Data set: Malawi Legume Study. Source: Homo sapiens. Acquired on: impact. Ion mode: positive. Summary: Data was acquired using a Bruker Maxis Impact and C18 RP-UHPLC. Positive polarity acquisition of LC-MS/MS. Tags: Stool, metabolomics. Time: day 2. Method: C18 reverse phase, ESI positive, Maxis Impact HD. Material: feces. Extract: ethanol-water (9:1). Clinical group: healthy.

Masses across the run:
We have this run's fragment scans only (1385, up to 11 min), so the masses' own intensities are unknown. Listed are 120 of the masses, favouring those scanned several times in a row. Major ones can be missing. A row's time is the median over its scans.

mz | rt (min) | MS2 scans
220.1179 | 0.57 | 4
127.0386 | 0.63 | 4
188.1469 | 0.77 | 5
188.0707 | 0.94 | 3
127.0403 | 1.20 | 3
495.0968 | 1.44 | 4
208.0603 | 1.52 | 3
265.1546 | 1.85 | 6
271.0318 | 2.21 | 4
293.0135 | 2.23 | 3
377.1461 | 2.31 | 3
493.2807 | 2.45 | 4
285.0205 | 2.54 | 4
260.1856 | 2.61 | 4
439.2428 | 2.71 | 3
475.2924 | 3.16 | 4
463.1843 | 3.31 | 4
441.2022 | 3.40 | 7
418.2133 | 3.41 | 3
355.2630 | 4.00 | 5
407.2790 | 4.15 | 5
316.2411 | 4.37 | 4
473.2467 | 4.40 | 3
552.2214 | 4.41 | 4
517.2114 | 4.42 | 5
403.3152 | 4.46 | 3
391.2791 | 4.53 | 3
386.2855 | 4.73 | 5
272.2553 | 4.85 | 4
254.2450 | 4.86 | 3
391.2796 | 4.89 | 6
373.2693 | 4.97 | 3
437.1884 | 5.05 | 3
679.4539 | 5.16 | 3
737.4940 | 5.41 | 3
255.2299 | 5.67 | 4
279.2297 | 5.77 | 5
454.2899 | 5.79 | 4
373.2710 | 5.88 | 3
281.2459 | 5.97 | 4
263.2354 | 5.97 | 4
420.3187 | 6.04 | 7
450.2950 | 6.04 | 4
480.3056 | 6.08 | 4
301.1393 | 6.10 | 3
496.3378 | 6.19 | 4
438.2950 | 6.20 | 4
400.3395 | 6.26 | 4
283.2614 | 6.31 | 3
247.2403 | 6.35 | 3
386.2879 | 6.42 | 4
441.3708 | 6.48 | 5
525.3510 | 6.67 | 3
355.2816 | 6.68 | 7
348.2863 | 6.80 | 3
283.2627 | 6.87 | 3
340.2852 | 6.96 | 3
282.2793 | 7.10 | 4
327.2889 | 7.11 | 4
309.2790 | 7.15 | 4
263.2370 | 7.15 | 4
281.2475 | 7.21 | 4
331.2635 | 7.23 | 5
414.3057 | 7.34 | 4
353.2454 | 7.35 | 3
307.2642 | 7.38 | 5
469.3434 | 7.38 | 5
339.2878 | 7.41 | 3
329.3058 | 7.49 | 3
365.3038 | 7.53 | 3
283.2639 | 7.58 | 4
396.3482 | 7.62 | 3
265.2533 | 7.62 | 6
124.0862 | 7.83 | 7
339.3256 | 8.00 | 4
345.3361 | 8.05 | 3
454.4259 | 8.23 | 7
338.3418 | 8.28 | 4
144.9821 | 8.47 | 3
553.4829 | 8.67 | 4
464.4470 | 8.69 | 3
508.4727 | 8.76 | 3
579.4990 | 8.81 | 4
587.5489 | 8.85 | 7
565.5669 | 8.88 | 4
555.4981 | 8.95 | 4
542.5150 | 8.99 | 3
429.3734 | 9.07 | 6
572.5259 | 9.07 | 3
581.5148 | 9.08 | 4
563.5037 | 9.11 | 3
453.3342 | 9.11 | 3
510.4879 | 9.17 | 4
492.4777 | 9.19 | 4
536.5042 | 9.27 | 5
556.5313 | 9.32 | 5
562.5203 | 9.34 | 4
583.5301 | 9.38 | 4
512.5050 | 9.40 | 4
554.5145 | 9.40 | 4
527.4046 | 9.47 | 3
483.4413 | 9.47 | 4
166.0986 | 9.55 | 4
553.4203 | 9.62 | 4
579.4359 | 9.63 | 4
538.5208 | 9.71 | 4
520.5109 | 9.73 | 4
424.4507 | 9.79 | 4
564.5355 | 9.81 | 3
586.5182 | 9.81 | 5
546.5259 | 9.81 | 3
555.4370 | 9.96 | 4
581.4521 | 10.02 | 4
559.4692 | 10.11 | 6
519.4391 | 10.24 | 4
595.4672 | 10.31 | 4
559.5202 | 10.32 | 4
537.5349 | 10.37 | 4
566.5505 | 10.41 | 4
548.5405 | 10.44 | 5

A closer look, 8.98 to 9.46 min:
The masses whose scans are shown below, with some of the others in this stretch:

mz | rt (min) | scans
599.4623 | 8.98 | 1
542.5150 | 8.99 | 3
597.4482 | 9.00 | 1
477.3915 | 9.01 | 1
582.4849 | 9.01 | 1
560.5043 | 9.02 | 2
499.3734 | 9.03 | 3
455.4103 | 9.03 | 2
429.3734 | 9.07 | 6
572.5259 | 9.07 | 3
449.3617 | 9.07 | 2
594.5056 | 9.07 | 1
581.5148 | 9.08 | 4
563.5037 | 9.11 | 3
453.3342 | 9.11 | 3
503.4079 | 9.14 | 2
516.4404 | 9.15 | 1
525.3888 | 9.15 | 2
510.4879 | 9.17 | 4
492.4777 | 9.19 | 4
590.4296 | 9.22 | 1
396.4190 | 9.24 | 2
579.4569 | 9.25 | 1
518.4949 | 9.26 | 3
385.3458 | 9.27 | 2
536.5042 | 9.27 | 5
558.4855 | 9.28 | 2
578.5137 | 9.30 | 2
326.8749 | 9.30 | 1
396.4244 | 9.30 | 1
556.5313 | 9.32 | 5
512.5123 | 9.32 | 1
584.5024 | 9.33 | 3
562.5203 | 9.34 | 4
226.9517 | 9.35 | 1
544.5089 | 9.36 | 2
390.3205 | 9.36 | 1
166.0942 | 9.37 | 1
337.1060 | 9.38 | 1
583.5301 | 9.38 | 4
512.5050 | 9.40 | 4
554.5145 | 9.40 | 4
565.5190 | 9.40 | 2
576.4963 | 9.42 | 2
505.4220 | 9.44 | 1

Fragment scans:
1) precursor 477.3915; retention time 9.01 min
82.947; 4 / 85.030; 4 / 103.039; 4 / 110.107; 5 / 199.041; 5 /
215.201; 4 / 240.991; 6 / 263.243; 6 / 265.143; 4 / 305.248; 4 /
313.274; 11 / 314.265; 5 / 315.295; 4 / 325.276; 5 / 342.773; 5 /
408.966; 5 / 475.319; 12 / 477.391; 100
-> Ion formula probably C28H54NaO4+. This ion alone may not settle the call.

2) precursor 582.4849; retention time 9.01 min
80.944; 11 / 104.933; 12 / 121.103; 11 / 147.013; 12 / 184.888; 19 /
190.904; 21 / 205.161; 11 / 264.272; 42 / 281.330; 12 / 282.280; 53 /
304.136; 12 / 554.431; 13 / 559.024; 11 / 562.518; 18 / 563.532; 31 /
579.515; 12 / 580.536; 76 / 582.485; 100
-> Ion formula C36H65NNaO3+; adduct and structure open. This ion alone may not settle the call. Much of the strong signal is not assigned to this ion.

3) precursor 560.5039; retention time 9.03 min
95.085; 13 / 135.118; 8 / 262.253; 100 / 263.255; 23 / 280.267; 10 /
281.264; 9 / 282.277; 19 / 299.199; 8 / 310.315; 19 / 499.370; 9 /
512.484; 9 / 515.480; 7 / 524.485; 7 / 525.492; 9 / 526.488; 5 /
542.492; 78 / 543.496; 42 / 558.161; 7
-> Tentatively the lipid Cer 36:4;O2 (C36H65NO3, [M+H]+).
Fragment ions: 95.085: C7H11+; 262.253: C18H32N+; 282.277: C18H36NO+; 299.199: C20H27O2+; 512.484: C35H62NO+ (loss of CH4O2); 515.480: C35H63O2+ (loss of CH3NO); 524.485: C36H62NO+ (loss of 2 H2O); 542.492: C36H64NO2+ (loss of H2O)

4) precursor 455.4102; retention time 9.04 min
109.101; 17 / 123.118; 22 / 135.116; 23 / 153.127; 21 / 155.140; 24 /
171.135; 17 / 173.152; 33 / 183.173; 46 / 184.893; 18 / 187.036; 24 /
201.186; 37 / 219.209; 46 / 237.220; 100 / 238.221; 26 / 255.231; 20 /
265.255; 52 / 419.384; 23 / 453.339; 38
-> Likely formula C28H54O4 ([M+H]+, ion C28H55O4+).
Chance of each structure for C28H54O4 [M+H]+: 8-dodecanoyloxyhexadecanoic acid, CCCCCCCCCCCC(=O)OC(CCCCCCCC)CCCCCCC(=O)O: 0.22; FAHFA 28:0, CCCCCCCCCC(=O)OC(CCCCCCCCC)CCCCCCCC(=O)O: 0.13; 12-decanoyloxyoctadecanoic acid, CCCCCCCCCC(=O)OC(CCCCCC)CCCCCCCCCCC(=O)O: 0.08; 2-dodecanoyloxyhexadecanoic acid, CCCCCCCCCCCCCCC(OC(=O)CCCCCCCCCCC)C(=O)O: 0.03; other: 0.54
Fragment ions: 109.101: C8H13+; 135.116: C10H15+; 153.127: C10H17O+; 173.152: C10H21O2+; 183.173: C12H23O+; 201.186: C12H25O2+; 219.209: C16H27+; 237.220: C16H29O+; 255.231: C16H31O2+; 419.384: C28H51O2+ (loss of 2 H2O)

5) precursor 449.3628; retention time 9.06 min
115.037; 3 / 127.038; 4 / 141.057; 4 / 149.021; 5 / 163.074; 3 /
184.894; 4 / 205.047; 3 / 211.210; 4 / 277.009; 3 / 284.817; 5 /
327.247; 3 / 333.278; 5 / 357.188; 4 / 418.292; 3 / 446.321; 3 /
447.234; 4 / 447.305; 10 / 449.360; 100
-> Ion formula probably C26H50NaO4+. This ion alone may not settle the call.

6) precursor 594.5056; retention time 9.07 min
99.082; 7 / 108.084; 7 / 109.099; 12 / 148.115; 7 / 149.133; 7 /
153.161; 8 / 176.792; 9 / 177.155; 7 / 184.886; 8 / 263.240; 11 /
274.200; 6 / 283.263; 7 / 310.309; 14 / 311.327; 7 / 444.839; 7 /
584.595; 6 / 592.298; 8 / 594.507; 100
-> Ion formula probably C36H68NO5+. A better scan would help confirm this.

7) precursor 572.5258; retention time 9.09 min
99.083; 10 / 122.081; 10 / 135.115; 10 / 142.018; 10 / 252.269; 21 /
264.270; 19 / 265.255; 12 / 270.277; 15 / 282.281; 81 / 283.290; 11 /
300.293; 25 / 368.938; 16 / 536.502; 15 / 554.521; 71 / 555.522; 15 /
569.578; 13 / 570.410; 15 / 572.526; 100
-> Tentatively the lipid Cer 34:0;O4 (C34H69NO5, [M+H]+).

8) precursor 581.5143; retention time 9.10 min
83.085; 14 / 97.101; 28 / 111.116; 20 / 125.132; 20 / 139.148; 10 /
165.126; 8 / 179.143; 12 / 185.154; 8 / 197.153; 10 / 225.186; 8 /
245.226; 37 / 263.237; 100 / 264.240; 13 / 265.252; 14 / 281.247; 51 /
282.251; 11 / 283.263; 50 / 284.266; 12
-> Tentatively 12-[(Z,12R)-12-hydroxyoctadec-9-enoyl]oxyoctadecanoic acid, CCCCCCC(O)CC=CCCCCCCCC(=O)OC(CCCCCC)CCCCCCCCCCC(=O)O or a related isomer (C36H68O5, [M+H]+). Class: Fatty Acyls.
Chance of each structure for C36H68O5 [M+H]+: 12-[(Z,12R)-12-hydroxyoctadec-9-enoyl]oxyoctadecanoic acid, CCCCCCC(O)CC=CCCCCCCCC(=O)OC(CCCCCC)CCCCCCCCCCC(=O)O: 0.24; other: 0.76
Fragment ions: 83.085: C6H11+; 97.101: C7H13+; 111.116: C8H15+; 125.132: C9H17+; 139.148: C10H19+; 165.126: C11H17O+; 179.143: C12H19O+; 185.154: C11H21O2+; 197.153: C12H21O2+; 245.226: C18H29+; 263.237: C18H31O+; 265.252: C18H33O+; 281.247: C18H33O2+; 283.263: C18H35O2+

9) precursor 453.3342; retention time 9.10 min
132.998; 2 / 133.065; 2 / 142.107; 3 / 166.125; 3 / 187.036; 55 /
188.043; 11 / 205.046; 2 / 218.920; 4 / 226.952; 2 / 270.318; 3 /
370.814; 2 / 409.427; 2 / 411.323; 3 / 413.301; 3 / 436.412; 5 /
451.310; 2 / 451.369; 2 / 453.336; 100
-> Ion formula probably C30H45O3+. A better scan would help confirm this.

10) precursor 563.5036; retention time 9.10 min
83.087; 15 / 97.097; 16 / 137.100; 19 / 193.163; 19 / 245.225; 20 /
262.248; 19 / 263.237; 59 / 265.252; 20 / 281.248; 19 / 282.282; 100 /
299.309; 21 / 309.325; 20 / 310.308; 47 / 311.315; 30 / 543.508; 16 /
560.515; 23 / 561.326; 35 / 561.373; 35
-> Ion formula probably C36H67O4+. Much of the strong signal is not assigned to this ion.

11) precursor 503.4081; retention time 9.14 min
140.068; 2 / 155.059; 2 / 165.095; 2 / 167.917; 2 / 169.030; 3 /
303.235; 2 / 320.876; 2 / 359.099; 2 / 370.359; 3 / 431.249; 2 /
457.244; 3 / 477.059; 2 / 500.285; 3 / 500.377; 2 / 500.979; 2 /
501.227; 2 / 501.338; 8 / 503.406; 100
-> Ion formula C30H56NaO4+; adduct and structure open. This ion alone may not settle the call.

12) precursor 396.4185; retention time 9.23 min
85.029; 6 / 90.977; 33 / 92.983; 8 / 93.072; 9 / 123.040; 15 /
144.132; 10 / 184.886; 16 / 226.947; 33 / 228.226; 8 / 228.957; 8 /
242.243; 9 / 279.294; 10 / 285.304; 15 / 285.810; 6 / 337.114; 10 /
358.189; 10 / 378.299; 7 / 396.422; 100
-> Ion formula probably C26H54NO+. A better scan would help confirm this. Much of the strong signal is not assigned to this ion.

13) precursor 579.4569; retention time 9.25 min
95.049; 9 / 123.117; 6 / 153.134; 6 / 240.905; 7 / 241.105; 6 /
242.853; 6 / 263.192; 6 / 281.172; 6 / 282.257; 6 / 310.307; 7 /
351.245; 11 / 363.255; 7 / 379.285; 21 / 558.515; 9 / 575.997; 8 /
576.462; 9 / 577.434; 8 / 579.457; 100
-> Fragments with one fitting formula: 123.117 C9H15+. No confident formula. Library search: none.

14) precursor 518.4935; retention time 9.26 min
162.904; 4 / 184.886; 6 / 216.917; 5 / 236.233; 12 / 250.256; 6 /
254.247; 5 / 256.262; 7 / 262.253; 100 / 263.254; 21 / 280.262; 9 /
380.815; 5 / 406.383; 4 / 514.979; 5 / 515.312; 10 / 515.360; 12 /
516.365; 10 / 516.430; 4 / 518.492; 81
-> Ion formula C34H64NO2+; adduct and structure open.
Fragment ions: 254.247: C16H32NO+; 256.262: C16H34NO+; 262.253: C18H32N+; 280.262: C18H34NO+; 518.492: C34H64NO2+ precursor

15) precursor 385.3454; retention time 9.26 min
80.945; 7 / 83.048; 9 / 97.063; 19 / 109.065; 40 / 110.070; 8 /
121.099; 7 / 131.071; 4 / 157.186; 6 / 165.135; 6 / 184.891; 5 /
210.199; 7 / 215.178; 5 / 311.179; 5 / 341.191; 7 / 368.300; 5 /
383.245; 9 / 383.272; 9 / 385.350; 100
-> Fragments with one fitting formula: 109.065 C7H9O+. Candidate ion formulas, none certain: C27H45O+ 0.31. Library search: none.

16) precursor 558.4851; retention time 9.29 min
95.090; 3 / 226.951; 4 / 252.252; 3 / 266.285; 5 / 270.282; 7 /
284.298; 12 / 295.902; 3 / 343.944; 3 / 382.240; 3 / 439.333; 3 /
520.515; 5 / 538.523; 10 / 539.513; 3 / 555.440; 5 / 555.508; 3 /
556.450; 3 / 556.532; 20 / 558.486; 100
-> Ion formula C34H65NNaO3+; adduct and structure open. This ion alone may not settle the call.

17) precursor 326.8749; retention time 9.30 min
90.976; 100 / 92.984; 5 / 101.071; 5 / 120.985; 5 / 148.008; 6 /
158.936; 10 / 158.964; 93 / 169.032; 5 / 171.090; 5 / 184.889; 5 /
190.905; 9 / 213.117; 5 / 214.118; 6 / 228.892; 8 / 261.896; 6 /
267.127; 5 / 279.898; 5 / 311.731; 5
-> Reads as inorganic or metal-containing ion.

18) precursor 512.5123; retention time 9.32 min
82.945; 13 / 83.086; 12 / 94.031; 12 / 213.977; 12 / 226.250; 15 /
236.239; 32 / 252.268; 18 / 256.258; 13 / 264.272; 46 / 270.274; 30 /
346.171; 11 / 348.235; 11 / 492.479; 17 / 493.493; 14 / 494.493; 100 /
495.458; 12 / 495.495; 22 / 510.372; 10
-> Fragments with one fitting formula: 83.086 C6H11+. No confident formula. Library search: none.

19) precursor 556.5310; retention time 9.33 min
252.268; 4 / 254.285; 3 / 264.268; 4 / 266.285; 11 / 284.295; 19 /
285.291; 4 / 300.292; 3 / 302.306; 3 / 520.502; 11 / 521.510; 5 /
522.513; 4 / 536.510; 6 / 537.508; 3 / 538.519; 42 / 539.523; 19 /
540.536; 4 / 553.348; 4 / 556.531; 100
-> Probably Cer 34:0;O3, C34H69NO4, as [M+H]+.
Fragment ions: 252.268: C17H34N+; 254.285: C17H36N+; 264.268: C18H34N+; 266.285: C18H36N+; 284.295: C18H38NO+; 302.306: C18H40NO2+; 538.519: C34H68NO3+ (loss of H2O); 556.531: C34H70NO4+ precursor

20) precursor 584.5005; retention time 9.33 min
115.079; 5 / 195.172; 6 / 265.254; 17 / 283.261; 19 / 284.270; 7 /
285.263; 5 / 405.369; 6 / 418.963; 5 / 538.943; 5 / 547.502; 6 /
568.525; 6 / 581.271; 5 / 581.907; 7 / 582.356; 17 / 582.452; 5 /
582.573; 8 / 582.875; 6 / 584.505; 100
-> No confident formula. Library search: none.

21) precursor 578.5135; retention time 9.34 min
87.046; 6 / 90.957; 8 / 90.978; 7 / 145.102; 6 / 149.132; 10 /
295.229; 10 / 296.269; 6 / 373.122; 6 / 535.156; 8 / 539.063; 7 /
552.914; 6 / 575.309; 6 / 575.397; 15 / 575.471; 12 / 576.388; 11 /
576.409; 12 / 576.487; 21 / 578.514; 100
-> Elutes with scan 19, and the two masses fit one molecule, C34H69NO4, as [M+H]+ there and [M+Na]+ here. That would make the ion C34H69NNaO4+.

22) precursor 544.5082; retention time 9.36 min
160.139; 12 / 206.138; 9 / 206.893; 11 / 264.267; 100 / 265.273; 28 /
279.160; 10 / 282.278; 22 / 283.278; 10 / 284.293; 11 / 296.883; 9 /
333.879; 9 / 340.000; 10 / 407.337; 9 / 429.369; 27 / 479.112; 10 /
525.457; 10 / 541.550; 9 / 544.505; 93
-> Ion formula probably C36H66NO2+. Class: Sphingolipids.
Fragment ions: 264.267: C18H34N+; 282.278: C18H36NO+; 284.293: C18H38NO+; 429.369: C29H49O2+ (loss of C7H17N); 544.505: C36H66NO2+ precursor

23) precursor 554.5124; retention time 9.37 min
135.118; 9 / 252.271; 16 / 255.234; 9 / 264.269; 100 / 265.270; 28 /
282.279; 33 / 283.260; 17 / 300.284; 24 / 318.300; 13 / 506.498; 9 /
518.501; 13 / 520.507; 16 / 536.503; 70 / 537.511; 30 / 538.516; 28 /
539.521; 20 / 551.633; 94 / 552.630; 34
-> Likely formula C34H67NO4 ([M+H]+, ion C34H68NO4+).

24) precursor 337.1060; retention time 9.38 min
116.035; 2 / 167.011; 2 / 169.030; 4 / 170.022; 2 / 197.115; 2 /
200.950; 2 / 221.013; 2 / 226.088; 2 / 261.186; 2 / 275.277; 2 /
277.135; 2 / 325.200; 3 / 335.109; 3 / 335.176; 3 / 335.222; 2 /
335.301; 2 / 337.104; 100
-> Ion formula probably C20H17O5+. A better scan would help confirm this.

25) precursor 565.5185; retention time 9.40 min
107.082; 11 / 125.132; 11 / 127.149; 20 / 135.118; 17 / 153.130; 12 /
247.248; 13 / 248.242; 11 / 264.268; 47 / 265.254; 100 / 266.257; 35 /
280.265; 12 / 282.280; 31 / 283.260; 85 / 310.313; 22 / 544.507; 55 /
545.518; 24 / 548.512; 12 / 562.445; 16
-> Ion formula probably C36H69O4+. Much of the strong signal is not assigned to this ion.

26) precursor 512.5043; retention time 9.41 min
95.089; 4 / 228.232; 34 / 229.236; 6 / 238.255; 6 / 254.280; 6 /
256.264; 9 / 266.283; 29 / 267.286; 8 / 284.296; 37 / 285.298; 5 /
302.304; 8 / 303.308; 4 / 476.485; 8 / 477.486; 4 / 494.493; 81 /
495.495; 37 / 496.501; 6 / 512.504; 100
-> Tentatively the lipid Cer 32:0;O2 (C32H65NO3, [M+H]+).
Fragment ions: 228.232: C14H30NO+; 256.264: C16H34NO+; 266.283: C18H36N+; 284.296: C18H38NO+; 302.304: C18H40NO2+; 476.485: C32H62NO+ (loss of 2 H2O); 494.493: C32H64NO2+ (loss of H2O); 512.504: C32H66NO3+ precursor

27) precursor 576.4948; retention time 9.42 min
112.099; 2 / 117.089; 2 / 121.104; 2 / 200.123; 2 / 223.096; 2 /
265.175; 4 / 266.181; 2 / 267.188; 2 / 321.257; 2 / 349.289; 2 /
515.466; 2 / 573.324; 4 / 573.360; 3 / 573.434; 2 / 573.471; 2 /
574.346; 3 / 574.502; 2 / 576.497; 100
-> Comes out with scan 23, and together they fit one molecule, C34H67NO4, as [M+H]+ there and [M+Na]+ here. The ion is then C34H67NNaO4+.

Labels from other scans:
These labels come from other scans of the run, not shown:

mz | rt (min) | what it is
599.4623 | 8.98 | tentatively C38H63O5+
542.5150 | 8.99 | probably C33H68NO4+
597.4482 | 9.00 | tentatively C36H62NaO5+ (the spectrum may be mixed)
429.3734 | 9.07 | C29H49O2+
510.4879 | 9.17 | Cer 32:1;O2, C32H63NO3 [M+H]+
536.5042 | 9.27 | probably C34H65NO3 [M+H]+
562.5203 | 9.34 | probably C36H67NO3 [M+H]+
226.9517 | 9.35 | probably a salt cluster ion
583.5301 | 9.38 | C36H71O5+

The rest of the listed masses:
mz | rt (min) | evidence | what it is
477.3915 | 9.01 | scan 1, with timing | probably [M+Na]+ of the molecule that gives 455.4103 (C28H54O4)
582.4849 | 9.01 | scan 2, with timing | probably [M+Na]+ of the molecule that gives 560.5043 (tentatively Cer 36:4;O2)
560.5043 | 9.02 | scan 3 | tentatively Cer 36:4;O2, C36H65NO3 [M+H]+
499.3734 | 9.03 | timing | probably [M+2Na-H]+ of the molecule that gives 455.4103 (C28H54O4)
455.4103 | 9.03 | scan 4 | probably C28H54O4 [M+H]+
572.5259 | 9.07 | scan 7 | tentatively Cer 34:0;O4, C34H69NO5 [M+H]+
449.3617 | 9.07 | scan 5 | tentatively C26H50NaO4+
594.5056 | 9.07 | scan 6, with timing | tentatively C36H68NO5+, though it may just be [M+Na]+ of the molecule that gives 572.5259 (tentatively Cer 34:0;O4)
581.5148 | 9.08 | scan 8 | tentatively 12-[(Z,12R)-12-hydroxyoctadec-9-enoyl]oxyoctadecanoic acid or an isomer, C36H68O5 [M+H]+
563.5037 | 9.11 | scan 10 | tentatively C36H67O4+ (the spectrum may be mixed)
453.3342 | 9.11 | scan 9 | tentatively C30H45O3+
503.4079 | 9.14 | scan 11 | probably C30H56NaO4+
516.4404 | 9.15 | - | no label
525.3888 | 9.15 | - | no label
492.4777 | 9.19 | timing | probably [M+H-H2O]+ of the molecule that gives 510.4879 (Cer 32:1;O2)
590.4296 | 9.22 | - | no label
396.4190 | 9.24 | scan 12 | tentatively C26H54NO+ (the spectrum may be mixed)
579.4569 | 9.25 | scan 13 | no label
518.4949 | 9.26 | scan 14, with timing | probably [M+H-H2O]+ of the molecule that gives 536.5042 (C34H65NO3)
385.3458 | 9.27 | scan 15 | no label
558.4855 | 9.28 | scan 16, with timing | probably [M+Na]+ of the molecule that gives 536.5042 (C34H65NO3)
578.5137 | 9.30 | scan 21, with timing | probably [M+Na]+ of the molecule that gives 556.5313 (likely Cer 34:0;O3)
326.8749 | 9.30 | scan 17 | probably an inorganic or metal-containing ion
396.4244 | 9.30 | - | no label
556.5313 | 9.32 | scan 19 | likely Cer 34:0;O3, C34H69NO4 [M+H]+
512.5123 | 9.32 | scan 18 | no label
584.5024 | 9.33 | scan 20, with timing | probably [M+Na]+ of the molecule that gives 562.5203 (C36H67NO3)
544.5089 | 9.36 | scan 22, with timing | probably [M+H-H2O]+ of the molecule that gives 562.5203 (C36H67NO3)
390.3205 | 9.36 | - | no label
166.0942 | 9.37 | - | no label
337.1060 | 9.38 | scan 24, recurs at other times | tentatively C20H17O5+ (perhaps background, or a peak's tail)
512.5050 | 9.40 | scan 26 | tentatively Cer 32:0;O2, C32H65NO3 [M+H]+
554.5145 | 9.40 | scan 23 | probably C34H67NO4 [M+H]+
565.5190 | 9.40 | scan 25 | tentatively C36H69O4+ (the spectrum may be mixed)
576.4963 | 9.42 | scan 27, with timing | probably [M+Na]+ of the molecule that gives 554.5145 (C34H67NO4)
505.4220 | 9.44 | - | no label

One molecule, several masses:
- At 9.02 min, 2 masses probably come from one molecule, tentatively Cer 36:4;O2 (C36H65NO3): 560.5043 [M+H]+ and 582.4849 [M+Na]+.
- At 9.03 min, 3 masses probably come from one molecule, C28H54O4: 455.4103 [M+H]+, 477.3915 [M+Na]+ and 499.3734 [M+2Na-H]+.
- At 9.17 min, 2 masses probably come from one molecule, Cer 32:1;O2 (C32H63NO3): 510.4879 [M+H]+ and 492.4777 [M+H-H2O]+.
- At 9.27 min, 3 masses probably come from one molecule, C34H65NO3: 536.5042 [M+H]+, 558.4855 [M+Na]+ and 518.4949 [M+H-H2O]+.
- At 9.32 min, 2 masses probably come from one molecule, likely Cer 34:0;O3 (C34H69NO4): 556.5313 [M+H]+ and 578.5137 [M+Na]+.
- At 9.34 min, 3 masses probably come from one molecule, C36H67NO3: 562.5203 [M+H]+, 584.5024 [M+Na]+ and 544.5089 [M+H-H2O]+.
- At 9.40 min, 2 masses probably come from one molecule, C34H67NO4: 554.5145 [M+H]+ and 576.4963 [M+Na]+.